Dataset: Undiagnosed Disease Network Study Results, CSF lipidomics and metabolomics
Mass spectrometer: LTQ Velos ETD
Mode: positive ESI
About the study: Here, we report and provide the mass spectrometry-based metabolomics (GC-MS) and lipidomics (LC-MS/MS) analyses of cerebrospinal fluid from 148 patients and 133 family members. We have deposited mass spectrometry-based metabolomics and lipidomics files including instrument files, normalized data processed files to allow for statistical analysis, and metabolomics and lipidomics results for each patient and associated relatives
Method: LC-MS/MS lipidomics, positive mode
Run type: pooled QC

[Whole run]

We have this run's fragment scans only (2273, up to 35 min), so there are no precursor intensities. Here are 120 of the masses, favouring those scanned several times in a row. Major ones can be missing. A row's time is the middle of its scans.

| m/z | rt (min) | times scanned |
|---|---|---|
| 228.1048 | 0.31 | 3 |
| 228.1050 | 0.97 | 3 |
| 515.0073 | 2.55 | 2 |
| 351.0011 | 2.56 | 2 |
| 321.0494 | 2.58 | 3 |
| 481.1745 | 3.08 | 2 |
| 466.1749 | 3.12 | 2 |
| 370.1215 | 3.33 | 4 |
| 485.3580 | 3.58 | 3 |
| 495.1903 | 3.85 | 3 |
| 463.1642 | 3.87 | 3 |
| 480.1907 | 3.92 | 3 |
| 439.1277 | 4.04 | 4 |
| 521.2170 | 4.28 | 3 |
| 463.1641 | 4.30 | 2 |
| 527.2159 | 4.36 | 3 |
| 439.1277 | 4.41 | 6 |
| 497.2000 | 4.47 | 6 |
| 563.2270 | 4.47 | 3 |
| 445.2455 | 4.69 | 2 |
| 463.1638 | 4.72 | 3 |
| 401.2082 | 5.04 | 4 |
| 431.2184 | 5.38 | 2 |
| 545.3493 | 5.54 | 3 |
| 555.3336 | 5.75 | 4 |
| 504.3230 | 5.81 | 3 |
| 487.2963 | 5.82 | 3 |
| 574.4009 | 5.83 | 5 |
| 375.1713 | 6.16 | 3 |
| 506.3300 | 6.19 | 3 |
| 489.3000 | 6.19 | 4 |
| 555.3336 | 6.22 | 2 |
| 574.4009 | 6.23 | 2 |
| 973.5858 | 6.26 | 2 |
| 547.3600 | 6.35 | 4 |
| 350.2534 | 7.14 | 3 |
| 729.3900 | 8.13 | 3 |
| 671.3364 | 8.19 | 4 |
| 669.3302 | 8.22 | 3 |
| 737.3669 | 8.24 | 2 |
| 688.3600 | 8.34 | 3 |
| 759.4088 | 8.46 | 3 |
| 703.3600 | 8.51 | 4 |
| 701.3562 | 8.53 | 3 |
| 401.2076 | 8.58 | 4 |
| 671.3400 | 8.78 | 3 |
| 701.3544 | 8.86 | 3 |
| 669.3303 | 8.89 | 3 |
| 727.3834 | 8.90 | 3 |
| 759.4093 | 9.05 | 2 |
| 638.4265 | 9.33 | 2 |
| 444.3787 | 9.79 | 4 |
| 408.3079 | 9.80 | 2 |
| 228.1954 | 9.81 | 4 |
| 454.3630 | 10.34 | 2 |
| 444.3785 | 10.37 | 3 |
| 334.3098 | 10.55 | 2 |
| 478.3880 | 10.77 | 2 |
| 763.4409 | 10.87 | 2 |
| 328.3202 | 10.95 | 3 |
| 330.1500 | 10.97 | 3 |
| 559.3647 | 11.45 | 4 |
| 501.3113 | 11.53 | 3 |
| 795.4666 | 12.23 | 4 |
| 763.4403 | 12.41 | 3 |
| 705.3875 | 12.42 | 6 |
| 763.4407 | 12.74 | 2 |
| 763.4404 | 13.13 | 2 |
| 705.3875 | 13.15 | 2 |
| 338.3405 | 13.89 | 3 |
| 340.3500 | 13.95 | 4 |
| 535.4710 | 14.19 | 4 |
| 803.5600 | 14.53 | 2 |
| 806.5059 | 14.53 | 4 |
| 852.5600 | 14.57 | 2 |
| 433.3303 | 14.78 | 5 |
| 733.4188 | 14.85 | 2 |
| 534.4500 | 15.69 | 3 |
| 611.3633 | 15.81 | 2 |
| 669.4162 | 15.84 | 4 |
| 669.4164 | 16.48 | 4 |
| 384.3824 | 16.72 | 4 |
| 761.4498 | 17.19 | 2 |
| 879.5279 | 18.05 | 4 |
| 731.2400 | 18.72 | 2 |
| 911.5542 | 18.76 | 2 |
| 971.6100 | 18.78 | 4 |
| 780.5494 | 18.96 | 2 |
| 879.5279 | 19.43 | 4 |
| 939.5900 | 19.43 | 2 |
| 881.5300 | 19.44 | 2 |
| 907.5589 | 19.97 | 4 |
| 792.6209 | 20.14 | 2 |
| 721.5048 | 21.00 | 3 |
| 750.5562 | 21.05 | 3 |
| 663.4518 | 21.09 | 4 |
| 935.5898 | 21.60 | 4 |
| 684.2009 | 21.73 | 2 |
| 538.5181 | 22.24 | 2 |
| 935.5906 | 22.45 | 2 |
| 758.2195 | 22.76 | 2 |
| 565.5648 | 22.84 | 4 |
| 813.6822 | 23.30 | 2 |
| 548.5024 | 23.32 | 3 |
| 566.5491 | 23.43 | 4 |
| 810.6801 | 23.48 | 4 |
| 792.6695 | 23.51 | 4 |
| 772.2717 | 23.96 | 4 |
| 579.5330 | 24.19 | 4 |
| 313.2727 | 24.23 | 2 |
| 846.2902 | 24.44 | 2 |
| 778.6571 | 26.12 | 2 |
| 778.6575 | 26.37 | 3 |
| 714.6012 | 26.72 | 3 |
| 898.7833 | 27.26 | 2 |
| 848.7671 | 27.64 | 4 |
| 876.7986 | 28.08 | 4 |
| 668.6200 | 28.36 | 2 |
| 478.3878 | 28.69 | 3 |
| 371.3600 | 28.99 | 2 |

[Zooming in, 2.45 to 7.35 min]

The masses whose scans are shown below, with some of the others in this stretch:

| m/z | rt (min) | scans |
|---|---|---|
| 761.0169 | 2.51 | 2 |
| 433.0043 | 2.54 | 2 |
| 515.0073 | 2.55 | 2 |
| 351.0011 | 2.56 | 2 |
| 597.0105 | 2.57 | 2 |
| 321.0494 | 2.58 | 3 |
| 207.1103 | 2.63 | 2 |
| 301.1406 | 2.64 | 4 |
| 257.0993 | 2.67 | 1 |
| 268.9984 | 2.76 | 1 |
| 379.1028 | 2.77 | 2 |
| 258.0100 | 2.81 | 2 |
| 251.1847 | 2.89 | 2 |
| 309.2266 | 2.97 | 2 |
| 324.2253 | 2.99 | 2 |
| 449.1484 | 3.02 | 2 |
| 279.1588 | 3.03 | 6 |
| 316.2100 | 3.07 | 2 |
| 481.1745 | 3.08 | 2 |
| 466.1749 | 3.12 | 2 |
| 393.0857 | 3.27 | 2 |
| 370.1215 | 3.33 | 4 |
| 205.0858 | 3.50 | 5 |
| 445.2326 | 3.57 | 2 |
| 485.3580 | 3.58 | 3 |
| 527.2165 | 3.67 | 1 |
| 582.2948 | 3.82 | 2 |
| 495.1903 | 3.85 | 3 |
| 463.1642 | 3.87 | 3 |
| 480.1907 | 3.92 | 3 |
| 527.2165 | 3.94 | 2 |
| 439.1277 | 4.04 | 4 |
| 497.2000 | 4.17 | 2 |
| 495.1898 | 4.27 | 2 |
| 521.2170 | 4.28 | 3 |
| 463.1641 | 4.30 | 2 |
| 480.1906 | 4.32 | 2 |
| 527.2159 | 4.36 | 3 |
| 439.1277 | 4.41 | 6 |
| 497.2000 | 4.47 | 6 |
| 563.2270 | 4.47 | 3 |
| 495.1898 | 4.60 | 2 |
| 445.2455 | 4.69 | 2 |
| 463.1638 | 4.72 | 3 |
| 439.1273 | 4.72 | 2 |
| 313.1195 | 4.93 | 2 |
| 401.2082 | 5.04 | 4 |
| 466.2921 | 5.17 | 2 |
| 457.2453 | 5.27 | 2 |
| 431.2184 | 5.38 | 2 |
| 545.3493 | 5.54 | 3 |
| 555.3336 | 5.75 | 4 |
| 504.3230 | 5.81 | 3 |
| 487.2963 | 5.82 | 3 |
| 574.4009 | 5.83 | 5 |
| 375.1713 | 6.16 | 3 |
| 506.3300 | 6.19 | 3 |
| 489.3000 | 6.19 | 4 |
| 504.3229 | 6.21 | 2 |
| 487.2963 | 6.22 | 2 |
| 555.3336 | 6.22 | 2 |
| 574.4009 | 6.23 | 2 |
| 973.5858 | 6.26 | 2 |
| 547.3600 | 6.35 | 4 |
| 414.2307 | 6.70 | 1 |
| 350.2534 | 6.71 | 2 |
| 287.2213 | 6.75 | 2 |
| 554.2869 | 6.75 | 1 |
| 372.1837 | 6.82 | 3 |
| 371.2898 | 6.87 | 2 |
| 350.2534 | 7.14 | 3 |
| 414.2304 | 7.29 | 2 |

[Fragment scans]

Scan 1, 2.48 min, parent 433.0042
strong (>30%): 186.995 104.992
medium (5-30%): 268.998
Probably not a sample metabolite as such: salt cluster ion, C10H15O10Na6+.

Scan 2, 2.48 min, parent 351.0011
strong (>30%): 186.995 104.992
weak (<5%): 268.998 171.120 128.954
Probably not a sample metabolite as such: salt cluster ion, C8H12O8Na5+.

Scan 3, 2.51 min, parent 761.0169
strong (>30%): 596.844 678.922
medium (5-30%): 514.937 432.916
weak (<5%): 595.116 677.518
Probably not a sample metabolite as such: salt cluster ion, C18H27O18Na10+. This scan alone may not settle the call.

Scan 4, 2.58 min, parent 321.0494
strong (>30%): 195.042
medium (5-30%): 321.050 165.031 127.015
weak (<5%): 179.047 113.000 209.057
Candidate ion formulas, none certain: C8H19O9P2+, score 0.49.

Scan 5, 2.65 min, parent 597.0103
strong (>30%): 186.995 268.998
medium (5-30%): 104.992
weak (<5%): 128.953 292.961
Probably not a sample metabolite as such: salt cluster ion, C14H21O14Na8+.

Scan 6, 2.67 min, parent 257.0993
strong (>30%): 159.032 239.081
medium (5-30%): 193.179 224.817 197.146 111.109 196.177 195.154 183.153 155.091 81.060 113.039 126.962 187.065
By mass alone: 113.039 C9H5+.

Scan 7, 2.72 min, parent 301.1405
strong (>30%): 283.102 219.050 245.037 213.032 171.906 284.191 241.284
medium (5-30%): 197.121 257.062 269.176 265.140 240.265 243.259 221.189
Ion formula C16H22NaO4+; adduct and structure open. This scan alone may not settle the call.

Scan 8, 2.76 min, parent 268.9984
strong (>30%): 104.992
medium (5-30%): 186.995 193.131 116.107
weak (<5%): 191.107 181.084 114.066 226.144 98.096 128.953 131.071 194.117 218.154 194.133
Probably not a sample metabolite as such: salt cluster ion, C6H9O6Na4+.

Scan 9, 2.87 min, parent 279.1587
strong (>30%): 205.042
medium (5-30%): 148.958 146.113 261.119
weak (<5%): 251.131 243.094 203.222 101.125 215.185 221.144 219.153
Ion formula C16H23O4+; adduct and structure open. This scan alone may not settle the call. Some main peaks are unassigned, so the spectrum may be mixed.

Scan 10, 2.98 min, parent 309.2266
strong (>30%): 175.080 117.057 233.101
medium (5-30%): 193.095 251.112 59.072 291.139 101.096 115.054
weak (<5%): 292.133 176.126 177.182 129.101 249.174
Ion formula C15H33O6+; adduct and structure open. This scan alone may not settle the call. Some main peaks are unassigned, so the spectrum may be mixed.

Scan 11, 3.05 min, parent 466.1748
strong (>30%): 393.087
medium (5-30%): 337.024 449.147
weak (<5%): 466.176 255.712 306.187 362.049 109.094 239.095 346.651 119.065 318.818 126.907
Unknown.

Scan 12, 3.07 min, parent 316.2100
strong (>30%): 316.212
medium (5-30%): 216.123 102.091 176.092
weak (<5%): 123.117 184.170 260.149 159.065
[M+H]+ of C16H29NO5; best candidate, uncertain: COC(=O)CCC(=O)OCCN1C(C)(C)CC(O)CC1(C)C.
Possible structures for C16H29NO5 [M+H]+ (probability): COC(=O)CCC(=O)OCCN1C(C)(C)CC(O)CC1(C)C (0.63) | C=C(CC(=O)OC)OOCCN1C(C)(C)CC(O)CC1(C)C (0.06) | COC(=O)CCC(=O)OCCN1C(C)(C)CCC(O)C1(C)C (0.03) | something else (0.28)
Peaks: 316.212 precursor | 260.149 C12H22NO5+ loss of C4H8 | 216.123 C10H18NO4+ loss of C6H12O | 184.170 C11H22NO+ loss of C5H8O4 | 176.092 C7H14NO4+ loss of C9H16O | 159.065 C7H11O4+ loss of C9H19NO | 123.117 C9H15+ loss of C7H15NO5 | 102.091 C5H12NO+

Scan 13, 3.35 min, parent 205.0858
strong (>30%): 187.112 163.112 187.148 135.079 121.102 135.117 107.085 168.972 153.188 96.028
Tentative composition C12H13O3+. This scan alone may not settle the call.

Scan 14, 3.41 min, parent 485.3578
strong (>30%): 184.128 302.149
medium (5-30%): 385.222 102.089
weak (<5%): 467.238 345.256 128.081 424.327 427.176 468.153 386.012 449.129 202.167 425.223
Ion formula C26H49N2O6+; adduct and structure open. This scan alone may not settle the call. Some main peaks are unassigned, so the spectrum may be mixed.

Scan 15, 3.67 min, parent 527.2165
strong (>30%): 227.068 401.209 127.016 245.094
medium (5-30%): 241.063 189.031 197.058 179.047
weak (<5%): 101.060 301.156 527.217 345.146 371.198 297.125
Ion C22H41O10P2+, likely [M+H]+ of C22H40O10P2; structure open.
Possible structures for C22H40O10P2 [M+H]+ (probability): COP(=O)(OC)OCC(CO)(CO)COP(=O)(OC)Oc1ccc(C(C)(C)C)cc1C(C)(C)C (in silico) (0.14) | something else (0.86)
Peaks: 527.217 precursor | 401.209 C20H34O6P+ loss of C2H7O4P | 245.094 C11H18O4P+ | 241.063 C11H14O4P+ | 227.068 C7H16O6P+ | 197.058 C6H14O5P+ | 189.031 C7H10O4P+ | 179.047 C6H12O4P+ | 127.016 C2H8O4P+

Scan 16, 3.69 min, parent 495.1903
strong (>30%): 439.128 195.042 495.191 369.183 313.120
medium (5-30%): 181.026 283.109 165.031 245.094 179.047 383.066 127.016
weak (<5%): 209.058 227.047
Candidate ion formulas, none certain: C21H37O9P2+, score 0.35. Losses from the precursor: C4H8 to 439.128.

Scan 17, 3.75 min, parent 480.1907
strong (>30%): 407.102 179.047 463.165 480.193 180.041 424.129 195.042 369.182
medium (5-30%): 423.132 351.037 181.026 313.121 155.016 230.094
Losses from the precursor: NH3 to 463.165, C4H8 to 424.129.

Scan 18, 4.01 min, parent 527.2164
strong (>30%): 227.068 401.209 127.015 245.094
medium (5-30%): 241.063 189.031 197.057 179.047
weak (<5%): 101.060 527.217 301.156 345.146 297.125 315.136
Ion C22H41O10P2+, likely [M+H]+ of C22H40O10P2; structure open.
Possible structures for C22H40O10P2 [M+H]+ (probability): COP(=O)(OC)OCC(CO)(CO)COP(=O)(OC)Oc1ccc(C(C)(C)C)cc1C(C)(C)C (in silico) (0.14) | something else (0.86)
Peaks: 527.217 precursor | 401.209 C20H34O6P+ loss of C2H7O4P | 245.094 C11H18O4P+ | 241.063 C11H14O4P+ | 227.068 C7H16O6P+ | 197.057 C6H14O5P+ | 189.031 C7H10O4P+ | 179.047 C6H12O4P+ | 127.015 C2H8O4P+

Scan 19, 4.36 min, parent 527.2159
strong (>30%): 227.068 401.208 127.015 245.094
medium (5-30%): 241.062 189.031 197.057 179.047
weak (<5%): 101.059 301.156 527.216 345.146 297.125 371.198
Ion C22H41O10P2+, likely [M+H]+ of C22H40O10P2; structure open.
Possible structures for C22H40O10P2 [M+H]+ (probability): COP(=O)(OC)OCC(CO)(CO)COP(=O)(OC)Oc1ccc(C(C)(C)C)cc1C(C)(C)C (in silico) (0.14) | something else (0.86)
Peaks: 527.216 precursor | 401.208 C20H34O6P+ loss of C2H7O4P | 245.094 C11H18O4P+ | 241.062 C11H14O4P+ | 227.068 C7H16O6P+ | 197.057 C6H14O5P+ | 189.031 C7H10O4P+ | 179.047 C6H12O4P+ | 127.015 C2H8O4P+

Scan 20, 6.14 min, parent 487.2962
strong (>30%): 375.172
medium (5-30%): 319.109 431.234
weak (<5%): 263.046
[M+H]+ of C29H43O4P; best candidate, uncertain: CC(C)(C)c1cc2c(c(C(C)(C)C)c1)OP(=O)(O)Oc1c(cc(C(C)(C)C)cc1C(C)(C)C)C2. Class: Organic phosphoric acids and derivatives.
Possible structures for C29H43O4P [M+H]+ (probability): CC(C)(C)c1cc2c(c(C(C)(C)C)c1)OP(=O)(O)Oc1c(cc(C(C)(C)C)cc1C(C)(C)C)C2 (0.54) | CC(C)(C)c1ccc2c(C(C)(C)C)c1Cc1c(C(C)(C)C)ccc(c1C(C)(C)C)OP(=O)(O)O2 (0.04) | COP1(=O)Oc2c(cc(C(C)(C)C)cc2C(C)(C)C)-c2cc(C(C)(C)C)cc(C(C)(C)C)c2O1 (0.04) | CC(C)(C)c1cc2c(c(C(C)(C)C)c1)Cc1c(cc(C(C)(C)C)cc1C(C)(C)C)OP(=O)(O)O2 (0.04) | something else (0.34)
Peaks: 431.234 C25H36O4P+ loss of C4H8 | 375.172 C21H28O4P+ loss of C8H16 | 319.109 C17H20O4P+ loss of C12H24

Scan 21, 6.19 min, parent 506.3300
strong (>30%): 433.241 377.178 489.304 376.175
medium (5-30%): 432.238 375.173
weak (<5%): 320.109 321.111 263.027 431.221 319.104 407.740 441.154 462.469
Tentative composition C29H47NO4P+. What was isolated is the M+2 isotope of that ion.

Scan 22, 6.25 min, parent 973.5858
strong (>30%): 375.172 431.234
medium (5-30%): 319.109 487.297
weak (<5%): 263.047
Comes out with scan 20, and the two masses fit one molecule, C29H43O4P, as [M+H]+ there and [2M+H]+ here. That would make the ion C58H87O8P2+.
Peaks: 487.297 C29H44O4P+ | 431.234 C25H36O4P+ | 375.172 C21H28O4P+ | 319.109 C17H20O4P+

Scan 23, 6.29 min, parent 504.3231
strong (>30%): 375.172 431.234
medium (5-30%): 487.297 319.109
Elutes with scan 20, and the two masses fit one molecule, C29H43O4P, as [M+H]+ there and [M+NH4]+ here. So this ion is probably C29H47NO4P+.
Possible structures for C29H43O4P [M+NH4]+ (probability): CC(C)(C)c1cc2c(c(C(C)(C)C)c1)OP(=O)(O)Oc1c(cc(C(C)(C)C)cc1C(C)(C)C)C2 (0.47) | something else (0.53)
Peaks: 487.297 C29H44O4P+ loss of NH3 | 431.234 C25H36O4P+ loss of C4H11N | 375.172 C21H28O4P+ loss of C8H19N | 319.109 C17H20O4P+ loss of C12H27N

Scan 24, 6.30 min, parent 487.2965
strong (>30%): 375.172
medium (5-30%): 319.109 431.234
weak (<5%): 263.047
[M+H]+ of C29H43O4P; best candidate, uncertain: CC(C)(C)c1cc2c(c(C(C)(C)C)c1)OP(=O)(O)Oc1c(cc(C(C)(C)C)cc1C(C)(C)C)C2.
Possible structures for C29H43O4P [M+H]+ (probability): CC(C)(C)c1cc2c(c(C(C)(C)C)c1)OP(=O)(O)Oc1c(cc(C(C)(C)C)cc1C(C)(C)C)C2 (0.54) | CC(C)(C)c1ccc2c(C(C)(C)C)c1Cc1c(C(C)(C)C)ccc(c1C(C)(C)C)OP(=O)(O)O2 (0.04) | COP1(=O)Oc2c(cc(C(C)(C)C)cc2C(C)(C)C)-c2cc(C(C)(C)C)cc(C(C)(C)C)c2O1 (0.04) | CC(C)(C)c1cc2c(c(C(C)(C)C)c1)Cc1c(cc(C(C)(C)C)cc1C(C)(C)C)OP(=O)(O)O2 (0.04) | something else (0.34)
Peaks: 431.234 C25H36O4P+ loss of C4H8 | 375.172 C21H28O4P+ loss of C8H16 | 319.109 C17H20O4P+ loss of C12H24

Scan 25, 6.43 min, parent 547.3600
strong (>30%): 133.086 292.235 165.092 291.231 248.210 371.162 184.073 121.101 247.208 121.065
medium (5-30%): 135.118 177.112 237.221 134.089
By mass alone: 133.086 C6H13O3+, 121.101 C9H13+, 121.065 C8H9O+.

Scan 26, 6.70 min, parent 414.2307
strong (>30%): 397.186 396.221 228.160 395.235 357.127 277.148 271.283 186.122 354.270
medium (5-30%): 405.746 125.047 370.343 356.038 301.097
Losses from the precursor: H2O to 396.221.

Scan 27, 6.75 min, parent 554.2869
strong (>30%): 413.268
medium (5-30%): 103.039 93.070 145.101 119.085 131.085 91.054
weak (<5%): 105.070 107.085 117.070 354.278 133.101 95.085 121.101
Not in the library, but it fragments like LPE 22:6 offset by +27.9949 = +CO. Ion C28H45NO8P+, neutral C28H44NO8P. The scaffold is a hypothesis.
Peaks: 413.268 C26H37O4+ loss of C2H8NO4P | 354.278 C24H36NO+ | 145.101 C11H13+ | 133.101 C10H13+ | 131.085 C10H11+ | 121.101 C9H13+ | 119.085 C9H11+ | 117.070 C9H9+ | 107.085 C8H11+ | 105.070 C8H9+ | 95.085 C7H11+ | 93.070 C7H9+ | 91.054 C7H7+

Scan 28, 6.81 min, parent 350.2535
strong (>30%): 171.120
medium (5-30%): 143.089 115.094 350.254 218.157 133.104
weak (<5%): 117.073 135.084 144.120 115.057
Candidate ion formulas, none certain: C18H40NOS2+, score 0.20.

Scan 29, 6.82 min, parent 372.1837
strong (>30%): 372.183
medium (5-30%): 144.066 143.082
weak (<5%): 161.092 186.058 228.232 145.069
By mass alone: 161.092 C6H13N2O3+, 144.066 C6H10NO3+, 143.082 C6H11N2O2+.

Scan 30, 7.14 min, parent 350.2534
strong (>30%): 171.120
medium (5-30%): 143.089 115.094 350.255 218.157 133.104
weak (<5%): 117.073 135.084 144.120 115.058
Candidate ion formulas, none certain: C18H40NOS2+, score 0.18.

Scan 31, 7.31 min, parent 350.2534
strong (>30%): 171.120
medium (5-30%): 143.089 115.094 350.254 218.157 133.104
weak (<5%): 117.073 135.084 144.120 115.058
Candidate ion formulas, none certain: C18H40NOS2+, score 0.21.

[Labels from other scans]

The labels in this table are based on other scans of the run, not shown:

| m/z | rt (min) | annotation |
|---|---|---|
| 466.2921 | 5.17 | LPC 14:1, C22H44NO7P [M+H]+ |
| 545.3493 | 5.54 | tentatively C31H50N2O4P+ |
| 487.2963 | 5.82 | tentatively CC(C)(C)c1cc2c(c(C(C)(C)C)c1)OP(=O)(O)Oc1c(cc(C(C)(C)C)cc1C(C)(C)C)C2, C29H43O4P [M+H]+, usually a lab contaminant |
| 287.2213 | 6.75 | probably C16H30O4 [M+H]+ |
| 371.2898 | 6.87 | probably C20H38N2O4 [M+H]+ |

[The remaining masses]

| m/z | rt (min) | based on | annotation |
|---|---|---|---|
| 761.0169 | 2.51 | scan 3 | probably a salt cluster ion |
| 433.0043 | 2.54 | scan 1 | probably a salt cluster ion |
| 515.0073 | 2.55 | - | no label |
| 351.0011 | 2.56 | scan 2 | probably a salt cluster ion |
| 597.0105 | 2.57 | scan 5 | probably a salt cluster ion |
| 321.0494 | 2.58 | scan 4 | no label |
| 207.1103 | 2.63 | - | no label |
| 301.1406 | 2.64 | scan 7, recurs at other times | probably C16H22NaO4+ (perhaps background, or a peak's tail) |
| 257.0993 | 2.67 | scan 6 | no label |
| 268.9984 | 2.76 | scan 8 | probably a salt cluster ion |
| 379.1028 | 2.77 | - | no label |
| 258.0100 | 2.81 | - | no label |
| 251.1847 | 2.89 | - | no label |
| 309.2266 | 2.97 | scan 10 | probably C15H33O6+ (the spectrum may be mixed) |
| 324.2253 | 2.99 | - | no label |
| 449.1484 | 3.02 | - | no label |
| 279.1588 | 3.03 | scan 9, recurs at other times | probably C16H23O4+ (the spectrum may be mixed) (perhaps background, or a peak's tail) |
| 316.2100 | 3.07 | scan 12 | tentatively COC(=O)CCC(=O)OCCN1C(C)(C)CC(O)CC1(C)C, C16H29NO5 [M+H]+, usually a lab contaminant |
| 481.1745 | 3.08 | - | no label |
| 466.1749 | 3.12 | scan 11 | no label |
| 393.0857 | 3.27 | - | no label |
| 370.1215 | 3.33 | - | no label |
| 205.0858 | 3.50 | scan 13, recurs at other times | tentatively C12H13O3+ (perhaps background, or a peak's tail) |
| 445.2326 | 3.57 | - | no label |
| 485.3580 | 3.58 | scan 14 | probably C26H49N2O6+ (the spectrum may be mixed) |
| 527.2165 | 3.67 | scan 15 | probably C22H40O10P2 [M+H]+ |
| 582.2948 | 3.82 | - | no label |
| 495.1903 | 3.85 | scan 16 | no label |
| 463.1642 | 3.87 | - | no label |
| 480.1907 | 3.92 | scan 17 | no label |
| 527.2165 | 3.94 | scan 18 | probably C22H40O10P2 [M+H]+ |
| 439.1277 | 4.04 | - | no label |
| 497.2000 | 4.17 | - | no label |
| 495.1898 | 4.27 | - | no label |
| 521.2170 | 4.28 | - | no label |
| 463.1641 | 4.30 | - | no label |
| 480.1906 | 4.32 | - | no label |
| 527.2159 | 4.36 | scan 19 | probably C22H40O10P2 [M+H]+ |
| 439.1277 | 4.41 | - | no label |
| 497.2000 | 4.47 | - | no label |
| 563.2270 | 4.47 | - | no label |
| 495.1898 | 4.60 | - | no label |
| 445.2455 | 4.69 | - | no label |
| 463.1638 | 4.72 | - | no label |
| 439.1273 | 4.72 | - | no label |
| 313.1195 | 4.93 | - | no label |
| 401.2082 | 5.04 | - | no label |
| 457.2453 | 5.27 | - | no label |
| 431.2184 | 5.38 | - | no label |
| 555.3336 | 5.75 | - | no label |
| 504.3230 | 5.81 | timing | probably [M+NH4]+ of the molecule that gives 487.2963 (C29H43O4P), usually a lab contaminant |
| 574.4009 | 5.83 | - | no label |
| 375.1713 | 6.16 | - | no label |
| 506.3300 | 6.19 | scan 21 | perhaps an isotope peak of C29H47NO4P+ |
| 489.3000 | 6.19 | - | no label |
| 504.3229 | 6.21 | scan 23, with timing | probably [M+NH4]+ of the molecule that gives 487.2963 (C29H43O4P), usually a lab contaminant |
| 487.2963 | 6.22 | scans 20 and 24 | tentatively CC(C)(C)c1cc2c(c(C(C)(C)C)c1)OP(=O)(O)Oc1c(cc(C(C)(C)C)cc1C(C)(C)C)C2, C29H43O4P [M+H]+, usually a lab contaminant |
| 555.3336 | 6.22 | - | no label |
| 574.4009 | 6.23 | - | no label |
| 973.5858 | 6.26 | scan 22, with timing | probably [2M+H]+ of the molecule that gives 487.2963 (C29H43O4P), usually a lab contaminant |
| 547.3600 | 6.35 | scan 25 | no label |
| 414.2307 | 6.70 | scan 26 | no label |
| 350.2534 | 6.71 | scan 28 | no label |
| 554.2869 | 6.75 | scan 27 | C28H45NO8P+ |
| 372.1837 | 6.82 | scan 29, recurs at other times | no label (perhaps background, or a peak's tail) |
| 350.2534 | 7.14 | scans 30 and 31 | no label |
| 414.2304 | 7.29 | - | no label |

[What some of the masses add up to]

- At 5.82 min, 2 masses probably come from one molecule, tentatively CC(C)(C)c1cc2c(c(C(C)(C)C)c1)OP(=O)(O)Oc1c(cc(C(C)(C)C)cc1C(C)(C)C)C2 (C29H43O4P), usually a lab contaminant: 487.2963 [M+H]+ and 504.3230 [M+NH4]+.
- At 6.22 min, 3 masses probably come from one molecule, tentatively CC(C)(C)c1cc2c(c(C(C)(C)C)c1)OP(=O)(O)Oc1c(cc(C(C)(C)C)cc1C(C)(C)C)C2 (C29H43O4P), usually a lab contaminant: 487.2963 [M+H]+, 504.3229 [M+NH4]+ and 973.5858 [2M+H]+.